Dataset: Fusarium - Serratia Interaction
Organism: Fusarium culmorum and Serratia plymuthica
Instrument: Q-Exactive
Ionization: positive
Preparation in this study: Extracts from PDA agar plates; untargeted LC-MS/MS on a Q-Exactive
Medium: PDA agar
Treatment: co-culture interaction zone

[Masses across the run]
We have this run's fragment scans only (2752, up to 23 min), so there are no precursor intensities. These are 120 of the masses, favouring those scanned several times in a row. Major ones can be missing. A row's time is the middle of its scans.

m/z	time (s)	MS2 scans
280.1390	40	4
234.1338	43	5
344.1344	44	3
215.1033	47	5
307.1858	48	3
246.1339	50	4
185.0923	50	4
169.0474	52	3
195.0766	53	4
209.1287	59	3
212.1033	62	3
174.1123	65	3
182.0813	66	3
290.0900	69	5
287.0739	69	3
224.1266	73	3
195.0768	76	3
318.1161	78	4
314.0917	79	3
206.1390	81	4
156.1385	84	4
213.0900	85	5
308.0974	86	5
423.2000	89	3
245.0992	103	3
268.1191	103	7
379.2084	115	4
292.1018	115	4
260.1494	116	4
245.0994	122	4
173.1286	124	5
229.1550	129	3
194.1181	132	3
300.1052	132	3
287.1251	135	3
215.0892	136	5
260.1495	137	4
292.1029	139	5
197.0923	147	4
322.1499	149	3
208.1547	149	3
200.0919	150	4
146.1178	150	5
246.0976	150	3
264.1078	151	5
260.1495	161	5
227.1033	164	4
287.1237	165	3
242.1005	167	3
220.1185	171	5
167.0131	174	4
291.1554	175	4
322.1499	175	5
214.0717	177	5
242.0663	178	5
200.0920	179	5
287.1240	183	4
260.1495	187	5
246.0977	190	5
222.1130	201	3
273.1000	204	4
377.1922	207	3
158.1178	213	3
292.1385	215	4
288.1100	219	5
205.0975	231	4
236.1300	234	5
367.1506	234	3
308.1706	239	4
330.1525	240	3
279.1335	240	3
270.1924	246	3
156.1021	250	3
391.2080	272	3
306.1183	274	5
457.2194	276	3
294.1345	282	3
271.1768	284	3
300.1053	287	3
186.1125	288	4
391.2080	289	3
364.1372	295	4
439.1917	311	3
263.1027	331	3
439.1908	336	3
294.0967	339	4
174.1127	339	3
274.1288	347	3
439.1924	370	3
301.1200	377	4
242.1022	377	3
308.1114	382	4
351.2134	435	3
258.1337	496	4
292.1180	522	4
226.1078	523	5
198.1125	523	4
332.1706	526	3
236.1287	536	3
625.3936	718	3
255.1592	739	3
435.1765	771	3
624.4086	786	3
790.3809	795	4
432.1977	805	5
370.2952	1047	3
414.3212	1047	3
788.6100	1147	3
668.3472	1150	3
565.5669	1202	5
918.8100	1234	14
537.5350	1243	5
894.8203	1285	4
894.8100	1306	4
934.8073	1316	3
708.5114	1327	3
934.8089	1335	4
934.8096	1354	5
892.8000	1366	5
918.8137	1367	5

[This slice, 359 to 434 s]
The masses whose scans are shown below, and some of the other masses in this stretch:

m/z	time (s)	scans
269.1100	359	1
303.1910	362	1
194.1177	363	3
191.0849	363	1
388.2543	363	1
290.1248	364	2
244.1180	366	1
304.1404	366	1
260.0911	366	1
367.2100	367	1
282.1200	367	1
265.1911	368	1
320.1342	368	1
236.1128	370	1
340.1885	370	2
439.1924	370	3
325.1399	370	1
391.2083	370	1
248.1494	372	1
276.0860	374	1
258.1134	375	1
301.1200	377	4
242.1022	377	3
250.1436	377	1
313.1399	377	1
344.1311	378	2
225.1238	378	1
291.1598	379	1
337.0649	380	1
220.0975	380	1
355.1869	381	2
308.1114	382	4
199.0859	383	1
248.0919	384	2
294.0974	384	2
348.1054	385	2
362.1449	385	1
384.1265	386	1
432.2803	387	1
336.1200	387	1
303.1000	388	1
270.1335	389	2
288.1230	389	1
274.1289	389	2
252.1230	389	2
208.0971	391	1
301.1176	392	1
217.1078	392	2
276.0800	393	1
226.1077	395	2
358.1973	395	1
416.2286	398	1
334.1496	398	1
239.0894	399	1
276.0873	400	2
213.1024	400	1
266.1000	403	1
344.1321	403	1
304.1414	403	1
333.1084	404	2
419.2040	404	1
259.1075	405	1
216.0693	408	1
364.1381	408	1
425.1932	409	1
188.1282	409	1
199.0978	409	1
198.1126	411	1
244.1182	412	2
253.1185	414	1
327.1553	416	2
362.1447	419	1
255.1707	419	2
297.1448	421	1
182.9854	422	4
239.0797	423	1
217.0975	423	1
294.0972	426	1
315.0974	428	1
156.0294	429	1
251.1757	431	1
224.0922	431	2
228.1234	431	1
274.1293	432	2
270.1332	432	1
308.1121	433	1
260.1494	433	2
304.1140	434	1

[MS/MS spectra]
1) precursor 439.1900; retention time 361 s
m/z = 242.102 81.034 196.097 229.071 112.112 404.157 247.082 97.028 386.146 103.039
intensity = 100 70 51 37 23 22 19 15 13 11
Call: C17H31N2O11+; most likely C17H27NO11 as [M+NH4]+. No structure assigned.
Peaks:
- 81.034 = C5H5O+
- 97.028 = C5H5O2+
- 103.039 = C4H7O3+
- 112.112 = C7H14N+
- 196.097 = C10H14NO3+
- 229.071 = C10H13O6+
- 242.102 = C11H16NO5+
- 247.082 = C10H15O7+
- 386.146 = C17H24NO9+ (loss of 2 H2O + NH3)
- 404.157 = C17H26NO10+ (loss of H2O + NH3)

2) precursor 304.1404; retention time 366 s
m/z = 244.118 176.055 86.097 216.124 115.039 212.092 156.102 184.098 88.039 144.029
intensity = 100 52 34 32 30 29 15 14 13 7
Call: Ion formula probably C13H22NO7+.
Peaks:
- 86.097 = C5H12N+
- 88.039 = C3H6NO2+
- 115.039 = C5H7O3+
- 144.029 = C5H6NO4+
- 156.102 = C8H14NO2+
- 176.055 = C6H10NO5+
- 184.098 = C9H14NO3+
- 212.092 = C10H14NO4+ (loss of C3H8O3)
- 216.124 = C10H18NO4+ (loss of C3H4O3)
- 244.118 = C11H18NO5+ (loss of C2H4O2)

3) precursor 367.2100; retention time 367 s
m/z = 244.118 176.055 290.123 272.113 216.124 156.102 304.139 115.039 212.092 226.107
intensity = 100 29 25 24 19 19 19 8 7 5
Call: By mass alone: 156.102 C8H14NO2+, 115.039 C5H7O3+.

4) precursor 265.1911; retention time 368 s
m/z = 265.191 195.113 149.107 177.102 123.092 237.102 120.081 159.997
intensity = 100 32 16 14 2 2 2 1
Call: Ion formula C15H25N2O2+; adduct and structure open.
Peaks:
- 120.081 = C8H10N+
- 123.092 = C7H11N2+
- 149.107 = C9H13N2+
- 177.102 = C10H13N2O+ (loss of C5H12O)
- 195.113 = C10H15N2O2+ (loss of C5H10)
- 265.191 = C15H25N2O2+ precursor

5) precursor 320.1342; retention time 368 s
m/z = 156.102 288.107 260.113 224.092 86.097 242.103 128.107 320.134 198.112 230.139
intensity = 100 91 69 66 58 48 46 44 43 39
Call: Ion formula C13H22NO8+; adduct and structure open. Class: Carboxylic acids and derivatives.
Peaks:
- 86.097 = C5H12N+
- 128.107 = C7H14NO+
- 156.102 = C8H14NO2+
- 198.112 = C10H16NO3+
- 224.092 = C11H14NO4+
- 230.139 = C11H20NO4+ (loss of C2H2O4)
- 242.103 = C11H16NO5+ (loss of C2H6O3)
- 260.113 = C11H18NO6+ (loss of C2H4O2)
- 288.107 = C12H18NO7+ (loss of CH4O)
- 320.134 = C13H22NO8+ precursor

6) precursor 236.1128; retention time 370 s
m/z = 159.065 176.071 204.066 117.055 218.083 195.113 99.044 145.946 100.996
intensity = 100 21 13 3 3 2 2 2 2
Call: Ion formula C9H18NO6+; adduct and structure open. A better scan would help confirm this.
Peaks:
- 159.065 = C7H11O4+ (loss of C2H7NO2)
Chance of each structure for C9H14O6 [M+NH4]+:
- triacetin, CC(=O)OCC(COC(C)=O)OC(C)=O: 0.31
- something else: 0.69

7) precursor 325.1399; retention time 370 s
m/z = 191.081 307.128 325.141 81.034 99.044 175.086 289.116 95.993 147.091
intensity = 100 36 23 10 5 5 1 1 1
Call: Likely Quinoxalinedione + 2Methyl +, Cc1cc2[nH]c(=O)c(=O)n(CC(O)C(O)C(O)CO)c2cc1C (C15H20N2O6, [M+H]+).
Peaks:
- 81.034 = C5H5O+
- 99.044 = C5H7O2+
- 175.086 = C10H11N2O+
- 191.081 = C10H11N2O2+ (piece *n1c(=O)c(=O)[nH]c2cc(C)c(C)cc21)
- 307.128 = C15H19N2O5+ (loss of H2O)
- 325.141 = C15H21N2O6+ precursor
Chance of each structure for C15H20N2O6 [M+H]+:
- Quinoxalinedione + 2Methyl +, Cc1cc2[nH]c(=O)c(=O)n(CC(O)C(O)C(O)CO)c2cc1C: 0.84
- something else: 0.16

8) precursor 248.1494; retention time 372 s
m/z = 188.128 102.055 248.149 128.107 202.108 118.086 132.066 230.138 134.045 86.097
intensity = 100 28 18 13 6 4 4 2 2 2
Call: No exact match. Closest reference: a known compound, CC(C)CC(NC(C(=O)O)C(C)O)C(=O)O ([M+H]+ 234.1336), shifted by +14.0157 (+CH2). Likely C11H21NO5, observed as [M+H]+. Treat the relationship as a lead only.
Peaks:
- 86.097 = C5H12N+
- 102.055 = C4H8NO2+
- 128.107 = C7H14NO+
- 132.066 = C5H10NO3+
- 188.128 = C9H18NO3+ (loss of C2H4O2)
- 202.108 = C9H16NO4+ (loss of C2H6O)
- 230.138 = C11H20NO4+ (loss of H2O)
- 248.149 = C11H22NO5+ precursor

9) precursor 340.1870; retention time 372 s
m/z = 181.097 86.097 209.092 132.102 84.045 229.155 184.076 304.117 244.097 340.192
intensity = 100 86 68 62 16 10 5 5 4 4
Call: C16H26N3O5+; most likely C16H25N3O5 as [M+H]+. No structure assigned.
Peaks:
- 84.045 = C4H6NO+
- 86.097 = C5H12N+
- 132.102 = C6H14NO2+
- 181.097 = C9H13N2O2+
- 184.076 = C12H10NO+
- 209.092 = C10H13N2O3+
- 229.155 = C11H21N2O3+
- 244.097 = C14H14NO3+
Chance of each structure for C16H25N3O5 [M+H]+:
- CC(C)CC(NC(=O)C1CCCN1C(=O)C1CCC(=O)N1)C(=O)O (in silico): 0.08
- CCC(C)C(NC(=O)C1CCCN1C(=O)C1CCC(=O)N1)C(=O)O (in silico): 0.06
- something else: 0.86

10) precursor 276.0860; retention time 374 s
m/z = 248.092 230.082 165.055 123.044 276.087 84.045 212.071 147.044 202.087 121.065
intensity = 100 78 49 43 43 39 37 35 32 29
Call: Ion formula probably C14H14NO5+. A better scan would help confirm this.
Peaks:
- 84.045 = C4H6NO+
- 121.065 = C8H9O+
- 123.044 = C7H7O2+
- 147.044 = C9H7O2+
- 165.055 = C9H9O3+
- 202.087 = C12H12NO2+ (loss of C2H2O3)
- 212.071 = C13H10NO2+ (loss of CH2O2 + H2O)
- 230.082 = C13H12NO3+ (loss of CH2O2)
- 248.092 = C13H14NO4+ (loss of CO)
- 276.087 = C14H14NO5+ precursor

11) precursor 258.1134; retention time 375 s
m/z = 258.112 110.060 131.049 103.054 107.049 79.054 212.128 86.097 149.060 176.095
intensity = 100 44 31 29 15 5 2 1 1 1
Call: Ion formula C15H16NO3+; adduct and structure open.
Peaks:
- 79.054 = C6H7+
- 103.054 = C8H7+
- 107.049 = C7H7O+
- 110.060 = C6H8NO+
- 131.049 = C9H7O+
- 258.112 = C15H16NO3+ precursor

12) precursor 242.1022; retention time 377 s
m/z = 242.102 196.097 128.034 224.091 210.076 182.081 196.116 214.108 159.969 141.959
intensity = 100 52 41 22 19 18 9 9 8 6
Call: Ion formula C11H16NO5+; adduct and structure open.
Peaks:
- 128.034 = C5H6NO3+
- 182.081 = C9H12NO3+ (loss of C2H4O2)
- 196.097 = C10H14NO3+ (loss of CH2O2)
- 210.076 = C10H12NO4+ (loss of CH4O)
- 214.108 = C10H16NO4+ (loss of CO)
- 224.091 = C11H14NO4+ (loss of H2O)
- 242.102 = C11H16NO5+ precursor

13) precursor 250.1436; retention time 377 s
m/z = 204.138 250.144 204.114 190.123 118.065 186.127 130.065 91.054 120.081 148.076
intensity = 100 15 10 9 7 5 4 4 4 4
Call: Ion formula C14H20NO3+; adduct and structure open.
Peaks:
- 91.054 = C7H7+
- 118.065 = C8H8N+
- 120.081 = C8H10N+
- 130.065 = C9H8N+
- 186.127 = C13H16N+ (loss of CH2O2 + H2O)
- 190.123 = C12H16NO+ (loss of C2H4O2)
- 204.138 = C13H18NO+ (loss of CH2O2)
- 250.144 = C14H20NO3+ precursor

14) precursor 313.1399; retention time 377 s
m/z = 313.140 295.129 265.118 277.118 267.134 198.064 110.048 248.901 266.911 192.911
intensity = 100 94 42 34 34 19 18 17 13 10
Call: C14H21N2O6+; most likely C14H20N2O6 as [M+H]+. No structure assigned.
Peaks:
- 110.048 = C5H6N2O+•
- 198.064 = C8H10N2O4+•
- 265.118 = C13H17N2O4+ (loss of CH4O2)
- 267.134 = C13H19N2O4+ (loss of CH2O2)
- 277.118 = C14H17N2O4+ (loss of 2 H2O)
- 295.129 = C14H19N2O5+ (loss of H2O)
- 313.140 = C14H21N2O6+ precursor

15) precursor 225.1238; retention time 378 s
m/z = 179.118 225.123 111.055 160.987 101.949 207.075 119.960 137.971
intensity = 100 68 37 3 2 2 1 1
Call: C11H17N2O3+; most likely C11H16N2O3 as [M+H]+. No structure assigned.
Peaks:
- 111.055 = C5H7N2O+
- 179.118 = C10H15N2O+ (loss of CH2O2)
- 225.123 = C11H17N2O3+ precursor

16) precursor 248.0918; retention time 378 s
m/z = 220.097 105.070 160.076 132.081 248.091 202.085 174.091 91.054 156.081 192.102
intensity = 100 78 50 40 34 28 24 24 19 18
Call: Ion formula C13H14NO4+; adduct and structure open.
Peaks:
- 91.054 = C7H7+
- 105.070 = C8H9+
- 132.081 = C9H10N+
- 156.081 = C11H10N+ (loss of C2H4O4)
- 160.076 = C10H10NO+ (loss of C3H4O3)
- 174.091 = C11H12NO+ (loss of C2H2O3)
- 192.102 = C11H14NO2+ (loss of C2O2)
- 220.097 = C12H14NO3+ (loss of CO)
- 248.091 = C13H14NO4+ precursor

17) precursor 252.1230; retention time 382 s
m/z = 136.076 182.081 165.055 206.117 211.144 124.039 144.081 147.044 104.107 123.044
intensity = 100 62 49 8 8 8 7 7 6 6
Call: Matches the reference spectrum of Tyr-C4:0. Formula C13H17NO4, ion [M+H]+, structure CCCC(=O)NC(Cc1ccc(O)cc1)C(=O)O. No standard was run, so an isomer is possible.
Peaks:
- 123.044 = C7H7O2+
- 136.076 = C8H10NO+ tyrosine immonium
- 147.044 = C9H7O2+
- 165.055 = C9H9O3+ (piece *C(Cc1ccc(O)cc1)C(=O)O)
- 182.081 = C9H12NO3+ (piece *NC(Cc1ccc(O)cc1)C(=O)O)
- 206.117 = C12H16NO2+ (loss of CH2O2)

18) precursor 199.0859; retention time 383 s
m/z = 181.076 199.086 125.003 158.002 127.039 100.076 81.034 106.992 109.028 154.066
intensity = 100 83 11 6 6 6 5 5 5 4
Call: C12H11N2O+; most likely C12H10N2O as [M+H]+. No structure assigned.
Peaks:
- 81.034 = C5H5O+
- 181.076 = C12H9N2+ (loss of H2O)
- 199.086 = C12H11N2O+ precursor
Chance of each structure for C12H10N2O [M+H]+:
- OCc1nccc2c1[nH]c1ccccc12: 0.07
- 9H-pyrido[3,4-b]indol-3-ylmethanol, OCc1cc2c(cn1)[nH]c1ccccc12: 0.05
- 4-Nitrosodiphenylamine, O=Nc1ccc(Nc2ccccc2)cc1: 0.03
- something else: 0.85

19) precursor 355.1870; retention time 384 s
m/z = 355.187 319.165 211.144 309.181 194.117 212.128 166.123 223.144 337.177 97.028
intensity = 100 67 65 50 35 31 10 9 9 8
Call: C17H27N2O6+; most likely C17H26N2O6 as [M+H]+. No structure assigned.
Peaks:
- 97.028 = C5H5O2+
- 166.123 = C10H16NO+
- 194.117 = C11H16NO2+
- 211.144 = C11H19N2O2+
- 212.128 = C11H18NO3+
- 223.144 = C12H19N2O2+
- 309.181 = C16H25N2O4+ (loss of CH2O2)
- 319.165 = C17H23N2O4+ (loss of 2 H2O)
- 337.177 = C17H25N2O5+ (loss of H2O)
- 355.187 = C17H27N2O6+ precursor
Chance of each structure for C17H26N2O6 [M+H]+:
- CC(C)CC1C(=O)N2CCCC2C2(O)OC(C(=O)O)(C(C)C)C(=O)N12: 0.27
- something else: 0.73

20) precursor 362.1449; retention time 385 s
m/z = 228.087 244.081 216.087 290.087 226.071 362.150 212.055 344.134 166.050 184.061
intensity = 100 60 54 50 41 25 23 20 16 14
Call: Ion formula C15H24NO9+; adduct and structure open.
Peaks:
- 166.050 = C8H8NO3+
- 184.061 = C8H10NO4+
- 212.055 = C9H10NO5+
- 216.087 = C9H14NO5+
- 226.071 = C10H12NO5+
- 228.087 = C10H14NO5+
- 244.081 = C10H14NO6+
- 290.087 = C11H16NO8+ (loss of C4H8O)
- 344.134 = C15H22NO8+ (loss of H2O)

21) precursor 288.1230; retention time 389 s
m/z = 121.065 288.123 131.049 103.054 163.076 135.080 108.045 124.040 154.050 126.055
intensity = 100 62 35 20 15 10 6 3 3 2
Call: Ion formula probably C16H18NO4+.
Peaks:
- 103.054 = C8H7+
- 108.045 = C6H6NO+
- 121.065 = C8H9O+
- 131.049 = C9H7O+
- 135.080 = C9H11O+
- 163.076 = C10H11O2+
- 288.123 = C16H18NO4+ precursor

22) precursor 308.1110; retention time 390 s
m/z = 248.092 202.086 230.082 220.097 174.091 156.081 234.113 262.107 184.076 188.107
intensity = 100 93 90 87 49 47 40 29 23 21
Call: Ion formula C15H18NO6+; adduct and structure open. Class: Carboxylic acids and derivatives.
Peaks:
- 156.081 = C11H10N+
- 174.091 = C11H12NO+
- 184.076 = C12H10NO+
- 188.107 = C12H14NO+
- 202.086 = C12H12NO2+
- 220.097 = C12H14NO3+ (loss of C3H4O3)
- 230.082 = C13H12NO3+ (loss of C2H6O3)
- 234.113 = C13H16NO3+ (loss of C2H2O3)
- 248.092 = C13H14NO4+ (loss of C2H4O2)
- 262.107 = C14H16NO4+ (loss of CH2O2)

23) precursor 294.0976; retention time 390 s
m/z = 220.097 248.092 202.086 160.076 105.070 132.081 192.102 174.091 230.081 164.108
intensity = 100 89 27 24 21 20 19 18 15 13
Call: Ion formula C14H16NO6+; adduct and structure open. Class: Carboxylic acids and derivatives.
Peaks:
- 105.070 = C8H9+
- 132.081 = C9H10N+
- 160.076 = C10H10NO+
- 164.108 = C10H14NO+
- 174.091 = C11H12NO+
- 192.102 = C11H14NO2+
- 202.086 = C12H12NO2+ (loss of C2H4O4)
- 220.097 = C12H14NO3+ (loss of C2H2O3)
- 230.081 = C13H12NO3+ (loss of CH2O2 + H2O)
- 248.092 = C13H14NO4+ (loss of CH2O2)

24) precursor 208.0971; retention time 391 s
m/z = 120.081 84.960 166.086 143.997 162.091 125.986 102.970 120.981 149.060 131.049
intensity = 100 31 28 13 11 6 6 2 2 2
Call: Neutral formula C11H13NO3 ([M+H]+); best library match N-acetylphenylalanine, SMILES c1ccccc1CC(NC(C)=O)C(=O)O.
Peaks:
- 120.081 = C8H10N+ phenylalanine immonium
- 131.049 = C9H7O+ (loss of C2H7NO2)
- 149.060 = C9H9O2+ (piece *C(Cc1ccccc1)C(=O)O)
- 162.091 = C10H12NO+ (loss of CH2O2)
- 166.086 = C9H12NO2+ (loss of C2H2O)

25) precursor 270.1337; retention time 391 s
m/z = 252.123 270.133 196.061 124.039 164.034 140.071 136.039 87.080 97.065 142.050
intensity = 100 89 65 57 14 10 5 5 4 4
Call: C13H20NO5+; most likely C13H19NO5 as [M+H]+. No structure assigned.
Peaks:
- 87.080 = C5H11O+
- 97.065 = C6H9O+
- 124.039 = C6H6NO2+
- 136.039 = C7H6NO2+
- 140.071 = C7H10NO2+
- 142.050 = C6H8NO3+
- 196.061 = C9H10NO4+ (loss of C4H10O)
- 252.123 = C13H18NO4+ (loss of H2O)
- 270.133 = C13H20NO5+ precursor
Chance of each structure for C13H19NO5 [M+H]+:
- COC(O)(CC(C)C)C1Oc2cc(C)[nH]c(=O)c2O1: 0.13
- something else: 0.87

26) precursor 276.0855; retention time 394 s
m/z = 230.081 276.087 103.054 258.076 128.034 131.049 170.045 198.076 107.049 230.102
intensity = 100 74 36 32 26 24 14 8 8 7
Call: C14H14NO5+; most likely C14H13NO5 as [M+H]+. No structure assigned.
Peaks:
- 103.054 = C8H7+
- 107.049 = C7H7O+
- 128.034 = C5H6NO3+
- 131.049 = C9H7O+
- 170.045 = C7H8NO4+
- 230.081 = C13H12NO3+ (loss of CH2O2)
- 258.076 = C14H12NO4+ (loss of H2O)
- 276.087 = C14H14NO5+ precursor

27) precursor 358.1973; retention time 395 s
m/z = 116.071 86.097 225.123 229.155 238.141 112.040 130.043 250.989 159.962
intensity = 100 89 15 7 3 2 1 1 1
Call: C16H28N3O6+; most likely C16H27N3O6 as [M+H]+. No structure assigned.
Peaks:
- 86.097 = C5H12N+
- 116.071 = C5H10NO2+
- 225.123 = C11H17N2O3+
- 229.155 = C11H21N2O3+
Chance of each structure for C16H27N3O6 [M+H]+:
- CCC(C)C(NC(=O)C(CO)NC(C)=O)C(=O)N1CCCC1C(=O)O (in silico): 0.12
- something else: 0.88

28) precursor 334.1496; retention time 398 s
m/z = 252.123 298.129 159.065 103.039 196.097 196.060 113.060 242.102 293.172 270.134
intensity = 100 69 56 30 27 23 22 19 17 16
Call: Ion formula C14H24NO8+; adduct and structure open.
Peaks:
- 103.039 = C4H7O3+
- 113.060 = C6H9O2+
- 159.065 = C7H11O4+
- 196.097 = C10H14NO3+
- 242.102 = C11H16NO5+ (loss of C3H8O3)
- 252.123 = C13H18NO4+
- 270.134 = C13H20NO5+ (loss of CH2O2 + H2O)
- 298.129 = C14H20NO6+ (loss of 2 H2O)

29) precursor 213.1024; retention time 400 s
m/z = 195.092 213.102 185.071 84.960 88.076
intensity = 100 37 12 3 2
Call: C13H13N2O+; most likely C13H12N2O as [M+H]+. No structure assigned.
Peaks:
- 185.071 = C11H9N2O+ (loss of C2H4)
- 195.092 = C13H11N2+ (loss of H2O)
- 213.102 = C13H13N2O+ precursor
Chance of each structure for C13H12N2O [M+H]+:
- Cordysinin C, CC(O)c1nccc2c1[nH]c1ccccc12: 0.14
- 2-(9H-beta-Carbolin-1-yl)ethanol, OCCc1nccc2c1[nH]c1ccccc12: 0.06
- 1-(1H-perimidin-2-yl)ethanol, CC(O)C1=Nc2cccc3cccc(c23)N1: 0.04
- 1-(9H-pyrido[3,4-b]indol-3-yl)ethanol, CC(O)c1cc2c(cn1)[nH]c1ccccc12: 0.03
- something else: 0.73

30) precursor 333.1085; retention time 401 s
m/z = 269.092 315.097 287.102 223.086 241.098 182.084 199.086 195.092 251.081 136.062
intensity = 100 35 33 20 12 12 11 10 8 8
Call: C16H17N2O6+; most likely C16H16N2O6 as [M+H]+. No structure assigned.
Peaks:
- 182.084 = C12H10N2+•
- 195.092 = C13H11N2+
- 199.086 = C12H11N2O+
- 223.086 = C14H11N2O+
- 241.098 = C14H13N2O2+ (loss of C2H4O4)
- 251.081 = C15H11N2O2+
- 269.092 = C15H13N2O3+ (loss of CH2O2 + H2O)
- 287.102 = C15H15N2O4+ (loss of CH2O2)
- 315.097 = C16H15N2O5+ (loss of H2O)
Chance of each structure for C16H16N2O6 [M+H]+:
- O=C(O)CCC1(C(=O)O)NC(C(=O)O)Cc2c1[nH]c1ccccc21: 0.23
- Nc1ccc(-c2ccc(N)c(OCC(=O)O)c2)cc1OCC(=O)O: 0.17
- Nc1ccc(-c2ccc(N)c(C(O)C(=O)O)c2)cc1C(O)C(=O)O: 0.10
- something else: 0.50

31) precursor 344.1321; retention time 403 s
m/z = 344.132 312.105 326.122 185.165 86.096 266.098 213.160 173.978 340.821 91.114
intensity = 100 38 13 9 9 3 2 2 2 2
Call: C13H23NNaO8+; most likely C13H23NO8 as [M+Na]+. No structure assigned.
Peaks:
- 86.096 = C5H12N+
- 312.105 = C12H19NNaO7+ (loss of CH4O)
- 326.122 = C13H21NNaO7+ (loss of H2O)
- 344.132 = C13H23NNaO8+ precursor

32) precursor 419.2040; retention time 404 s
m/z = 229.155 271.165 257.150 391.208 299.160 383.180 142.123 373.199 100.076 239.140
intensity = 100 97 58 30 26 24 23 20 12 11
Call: Ion formula C18H31N2O9+; adduct and structure open.
Peaks:
- 100.076 = C5H10NO+
- 142.123 = C8H16NO+
- 229.155 = C11H21N2O3+
- 239.140 = C12H19N2O3+
- 257.150 = C12H21N2O4+
- 271.165 = C13H23N2O4+
- 299.160 = C14H23N2O5+
- 373.199 = C17H29N2O7+ (loss of CH2O2)
- 383.180 = C18H27N2O7+ (loss of 2 H2O)
- 391.208 = C17H31N2O8+ (loss of CO)

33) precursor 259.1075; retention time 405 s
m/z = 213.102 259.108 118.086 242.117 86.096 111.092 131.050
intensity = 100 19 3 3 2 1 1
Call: C14H15N2O3+; most likely C14H14N2O3 as [M+H]+. No structure assigned.
Peaks:
- 213.102 = C13H13N2O+ (loss of CH2O2)
- 259.108 = C14H15N2O3+ precursor

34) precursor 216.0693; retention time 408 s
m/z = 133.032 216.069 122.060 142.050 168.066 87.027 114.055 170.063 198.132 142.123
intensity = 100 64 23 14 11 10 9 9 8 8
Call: Ion formula C9H14NO3S+; adduct and structure open.
Peaks:
- 87.027 = C4H7S+
- 114.055 = C5H8NO2+
- 122.060 = C7H8NO+ (loss of C2H6O2S)
- 133.032 = C5H9O2S+ (loss of C4H5NO)
- 142.050 = C6H8NO3+ (loss of C3H6S)
- 168.066 = C8H10NO3+ (loss of CH4S)
- 170.063 = C8H12NOS+ (loss of CH2O2)
- 216.069 = C9H14NO3S+ precursor

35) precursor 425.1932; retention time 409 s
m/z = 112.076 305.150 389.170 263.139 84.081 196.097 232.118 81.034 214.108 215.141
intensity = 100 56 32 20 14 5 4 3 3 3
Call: C20H29N2O8+; most likely C20H28N2O8 as [M+H]+. No structure assigned.
Peaks:
- 84.081 = C5H10N+
- 112.076 = C6H10NO+
- 196.097 = C10H14NO3+
- 232.118 = C10H18NO5+
- 263.139 = C14H19N2O3+
- 305.150 = C16H21N2O4+
- 389.170 = C20H25N2O6+ (loss of 2 H2O)

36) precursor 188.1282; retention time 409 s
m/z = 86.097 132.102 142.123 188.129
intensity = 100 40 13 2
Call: C9H18NO3+; most likely C9H17NO3 as [M+H]+. No structure assigned.
Peaks:
- 86.097 = C5H12N+
- 132.102 = C6H14NO2+ (loss of C3H4O)
- 142.123 = C8H16NO+ (loss of CH2O2)
- 188.129 = C9H18NO3+ precursor
Chance of each structure for C9H17NO3 [M+H]+:
- 4-methyl-2-(propanoylamino)pentanoic acid, CCC(=O)NC(CC(C)C)C(=O)O: 0.22
- something else: 0.78

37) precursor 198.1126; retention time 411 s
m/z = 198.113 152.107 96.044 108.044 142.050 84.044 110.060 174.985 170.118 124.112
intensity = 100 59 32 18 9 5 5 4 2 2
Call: Ion formula C10H16NO3+; adduct and structure open.
Peaks:
- 84.044 = C4H6NO+
- 96.044 = C5H6NO+
- 108.044 = C6H6NO+ (loss of C4H10O2)
- 110.060 = C6H8NO+ (loss of C4H8O2)
- 142.050 = C6H8NO3+ (loss of C4H8)
- 152.107 = C9H14NO+ (loss of CH2O2)
- 198.113 = C10H16NO3+ precursor

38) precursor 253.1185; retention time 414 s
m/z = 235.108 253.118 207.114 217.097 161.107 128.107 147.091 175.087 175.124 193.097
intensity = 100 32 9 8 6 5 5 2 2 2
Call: C12H17N2O4+; most likely C12H16N2O4 as [M+H]+. No structure assigned.
Peaks:
- 128.107 = C7H14NO+
- 147.091 = C9H11N2+
- 161.107 = C10H13N2+ (loss of C2H4O4)
- 207.114 = C11H15N2O2+ (loss of CH2O2)
- 217.097 = C12H13N2O2+ (loss of 2 H2O)
- 235.108 = C12H15N2O3+ (loss of H2O)
- 253.118 = C12H17N2O4+ precursor
Chance of each structure for C12H16N2O4 [M+H]+:
- 3-ethyl-2,5-pyrazinedipropanoic acid, CCc1nc(CCC(=O)O)cnc1CCC(=O)O: 0.17
- Cc1nc(CCC(=O)O)c(C)nc1CCC(=O)O: 0.13
- OCC1Cc2nc3c(nc2CO1)C(CO)OCC3: 0.05
- something else: 0.65

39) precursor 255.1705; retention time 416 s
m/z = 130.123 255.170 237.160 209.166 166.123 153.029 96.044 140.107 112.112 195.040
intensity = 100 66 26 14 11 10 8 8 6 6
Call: C13H23N2O3+; most likely C13H22N2O3 as [M+H]+. No structure assigned.
Peaks:
- 96.044 = C5H6NO+
- 112.112 = C7H14N+
- 130.123 = C7H16NO+
- 140.107 = C8H14NO+
- 166.123 = C10H16NO+ (loss of C3H7NO2)
- 209.166 = C12H21N2O+ (loss of CH2O2)
- 237.160 = C13H21N2O2+ (loss of H2O)
- 255.170 = C13H23N2O3+ precursor

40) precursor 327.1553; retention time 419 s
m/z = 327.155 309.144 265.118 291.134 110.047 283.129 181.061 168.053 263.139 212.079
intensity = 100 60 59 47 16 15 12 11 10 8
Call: C15H23N2O6+; most likely C15H22N2O6 as [M+H]+. No structure assigned.
Peaks:
- 110.047 = C5H6N2O+•
- 168.053 = C7H8N2O3+•
- 181.061 = C8H9N2O3+
- 212.079 = C9H12N2O4+•
- 263.139 = C14H19N2O3+ (loss of CH2O2 + H2O)
- 265.118 = C13H17N2O4+ (loss of C2H6O2)
- 283.129 = C13H19N2O5+ (loss of C2H4O)
- 291.134 = C15H19N2O4+ (loss of 2 H2O)
- 309.144 = C15H21N2O5+ (loss of H2O)
- 327.155 = C15H23N2O6+ precursor

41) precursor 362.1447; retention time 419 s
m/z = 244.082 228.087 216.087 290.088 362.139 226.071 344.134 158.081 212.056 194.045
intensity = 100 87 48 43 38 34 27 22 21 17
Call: Ion formula C15H24NO9+; adduct and structure open.
Peaks:
- 158.081 = C7H12NO3+
- 194.045 = C9H8NO4+
- 212.056 = C9H10NO5+
- 216.087 = C9H14NO5+
- 226.071 = C10H12NO5+
- 228.087 = C10H14NO5+
- 244.082 = C10H14NO6+
- 290.088 = C11H16NO8+ (loss of C4H8O)
- 344.134 = C15H22NO8+ (loss of H2O)

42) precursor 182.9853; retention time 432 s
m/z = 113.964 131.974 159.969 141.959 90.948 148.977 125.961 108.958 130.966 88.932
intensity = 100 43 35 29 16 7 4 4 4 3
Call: Reads as inorganic or metal-containing ion.

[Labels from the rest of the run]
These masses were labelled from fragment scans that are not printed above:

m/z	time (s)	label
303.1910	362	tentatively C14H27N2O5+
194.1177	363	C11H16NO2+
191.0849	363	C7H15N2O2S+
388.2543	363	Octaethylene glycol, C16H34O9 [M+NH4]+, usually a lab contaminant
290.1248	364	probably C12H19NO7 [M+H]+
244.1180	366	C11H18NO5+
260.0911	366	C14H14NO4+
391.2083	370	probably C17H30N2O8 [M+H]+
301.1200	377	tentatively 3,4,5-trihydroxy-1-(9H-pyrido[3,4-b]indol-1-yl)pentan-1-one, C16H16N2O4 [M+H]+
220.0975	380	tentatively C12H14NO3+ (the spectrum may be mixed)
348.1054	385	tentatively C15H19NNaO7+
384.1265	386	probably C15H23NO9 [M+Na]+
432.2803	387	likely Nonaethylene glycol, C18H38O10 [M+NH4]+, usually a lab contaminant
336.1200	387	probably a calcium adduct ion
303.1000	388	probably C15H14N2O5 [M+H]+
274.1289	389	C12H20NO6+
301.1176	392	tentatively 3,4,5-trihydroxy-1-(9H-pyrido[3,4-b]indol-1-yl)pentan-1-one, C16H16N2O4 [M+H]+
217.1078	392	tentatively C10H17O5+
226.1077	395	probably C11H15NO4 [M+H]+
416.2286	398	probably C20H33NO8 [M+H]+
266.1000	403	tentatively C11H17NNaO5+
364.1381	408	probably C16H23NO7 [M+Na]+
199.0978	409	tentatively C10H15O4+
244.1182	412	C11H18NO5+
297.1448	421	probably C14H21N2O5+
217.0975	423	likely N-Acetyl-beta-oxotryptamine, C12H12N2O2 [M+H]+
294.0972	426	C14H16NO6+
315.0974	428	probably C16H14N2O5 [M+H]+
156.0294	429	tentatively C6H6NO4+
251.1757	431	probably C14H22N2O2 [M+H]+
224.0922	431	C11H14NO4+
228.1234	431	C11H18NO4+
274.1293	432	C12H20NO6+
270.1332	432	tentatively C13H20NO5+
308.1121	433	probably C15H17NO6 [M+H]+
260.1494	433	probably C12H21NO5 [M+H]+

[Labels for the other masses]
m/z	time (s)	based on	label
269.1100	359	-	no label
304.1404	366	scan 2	tentatively C13H22NO7+
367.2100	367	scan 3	no label
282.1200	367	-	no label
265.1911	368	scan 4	C15H25N2O2+
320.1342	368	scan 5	C13H22NO8+
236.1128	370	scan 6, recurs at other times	probably C9H18NO6+ (perhaps background, or a peak's tail)
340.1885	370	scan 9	probably C16H25N3O5 [M+H]+
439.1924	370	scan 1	probably C17H27NO11 [M+NH4]+
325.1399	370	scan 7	likely Quinoxalinedione + 2Methyl +, C15H20N2O6 [M+H]+
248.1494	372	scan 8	probably C11H21NO5 [M+H]+
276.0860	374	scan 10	tentatively C14H14NO5+
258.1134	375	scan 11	C15H16NO3+
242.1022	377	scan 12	C11H16NO5+
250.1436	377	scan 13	C14H20NO3+
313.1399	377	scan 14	probably C14H20N2O6 [M+H]+
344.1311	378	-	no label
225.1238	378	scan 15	probably C11H16N2O3 [M+H]+
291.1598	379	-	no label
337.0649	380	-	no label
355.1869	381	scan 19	probably C17H26N2O6 [M+H]+
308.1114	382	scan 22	C15H18NO6+
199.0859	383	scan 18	probably C12H10N2O [M+H]+
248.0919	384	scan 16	C13H14NO4+
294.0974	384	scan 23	C14H16NO6+
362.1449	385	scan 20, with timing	probably [M+H]+ of the molecule that gives 384.1265 (C15H23NO9)
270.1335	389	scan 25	probably C13H19NO5 [M+H]+
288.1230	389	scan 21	tentatively C16H18NO4+
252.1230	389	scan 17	putatively Tyr-C4:0, C13H17NO4 [M+H]+
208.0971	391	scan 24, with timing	putatively N-acetylphenylalanine, C11H13NO3 [M+H]+, though it may just be [M+H-H2O]+ of the molecule that gives 226.1077 (C11H15NO4)
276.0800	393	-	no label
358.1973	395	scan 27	probably C16H27N3O6 [M+H]+
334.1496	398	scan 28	C14H24NO8+
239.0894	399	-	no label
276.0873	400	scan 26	probably C14H13NO5 [M+H]+
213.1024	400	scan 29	probably C13H12N2O [M+H]+
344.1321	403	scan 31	probably C13H23NO8 [M+Na]+
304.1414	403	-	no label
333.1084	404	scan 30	probably C16H16N2O6 [M+H]+
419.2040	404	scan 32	C18H31N2O9+
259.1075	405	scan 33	probably C14H14N2O3 [M+H]+
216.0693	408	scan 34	C9H14NO3S+
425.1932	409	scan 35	probably C20H28N2O8 [M+H]+
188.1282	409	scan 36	probably C9H17NO3 [M+H]+
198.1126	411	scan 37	C10H16NO3+
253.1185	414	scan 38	probably C12H16N2O4 [M+H]+
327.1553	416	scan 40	probably C15H22N2O6 [M+H]+
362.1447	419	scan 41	C15H24NO9+
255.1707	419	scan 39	probably C13H22N2O3 [M+H]+
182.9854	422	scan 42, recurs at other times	probably an inorganic or metal-containing ion (perhaps background, or a peak's tail)
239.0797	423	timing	probably [M+Na]+ of the molecule that gives 217.0975 (likely N-Acetyl-beta-oxotryptamine)
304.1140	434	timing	probably [M+2Na-H]+ of the molecule that gives 260.1494 (C12H21NO5)

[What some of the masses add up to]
- At 386 s, 2 masses probably come from one molecule, C15H23NO9: 384.1265 [M+Na]+ and 362.1449 [M+H]+.
- At 423 s, 2 masses probably come from one molecule, likely N-Acetyl-beta-oxotryptamine (C12H12N2O2): 217.0975 [M+H]+ and 239.0797 [M+Na]+.
- At 433 s, 2 masses probably come from one molecule, C12H21NO5: 260.1494 [M+H]+ and 304.1140 [M+2Na-H]+.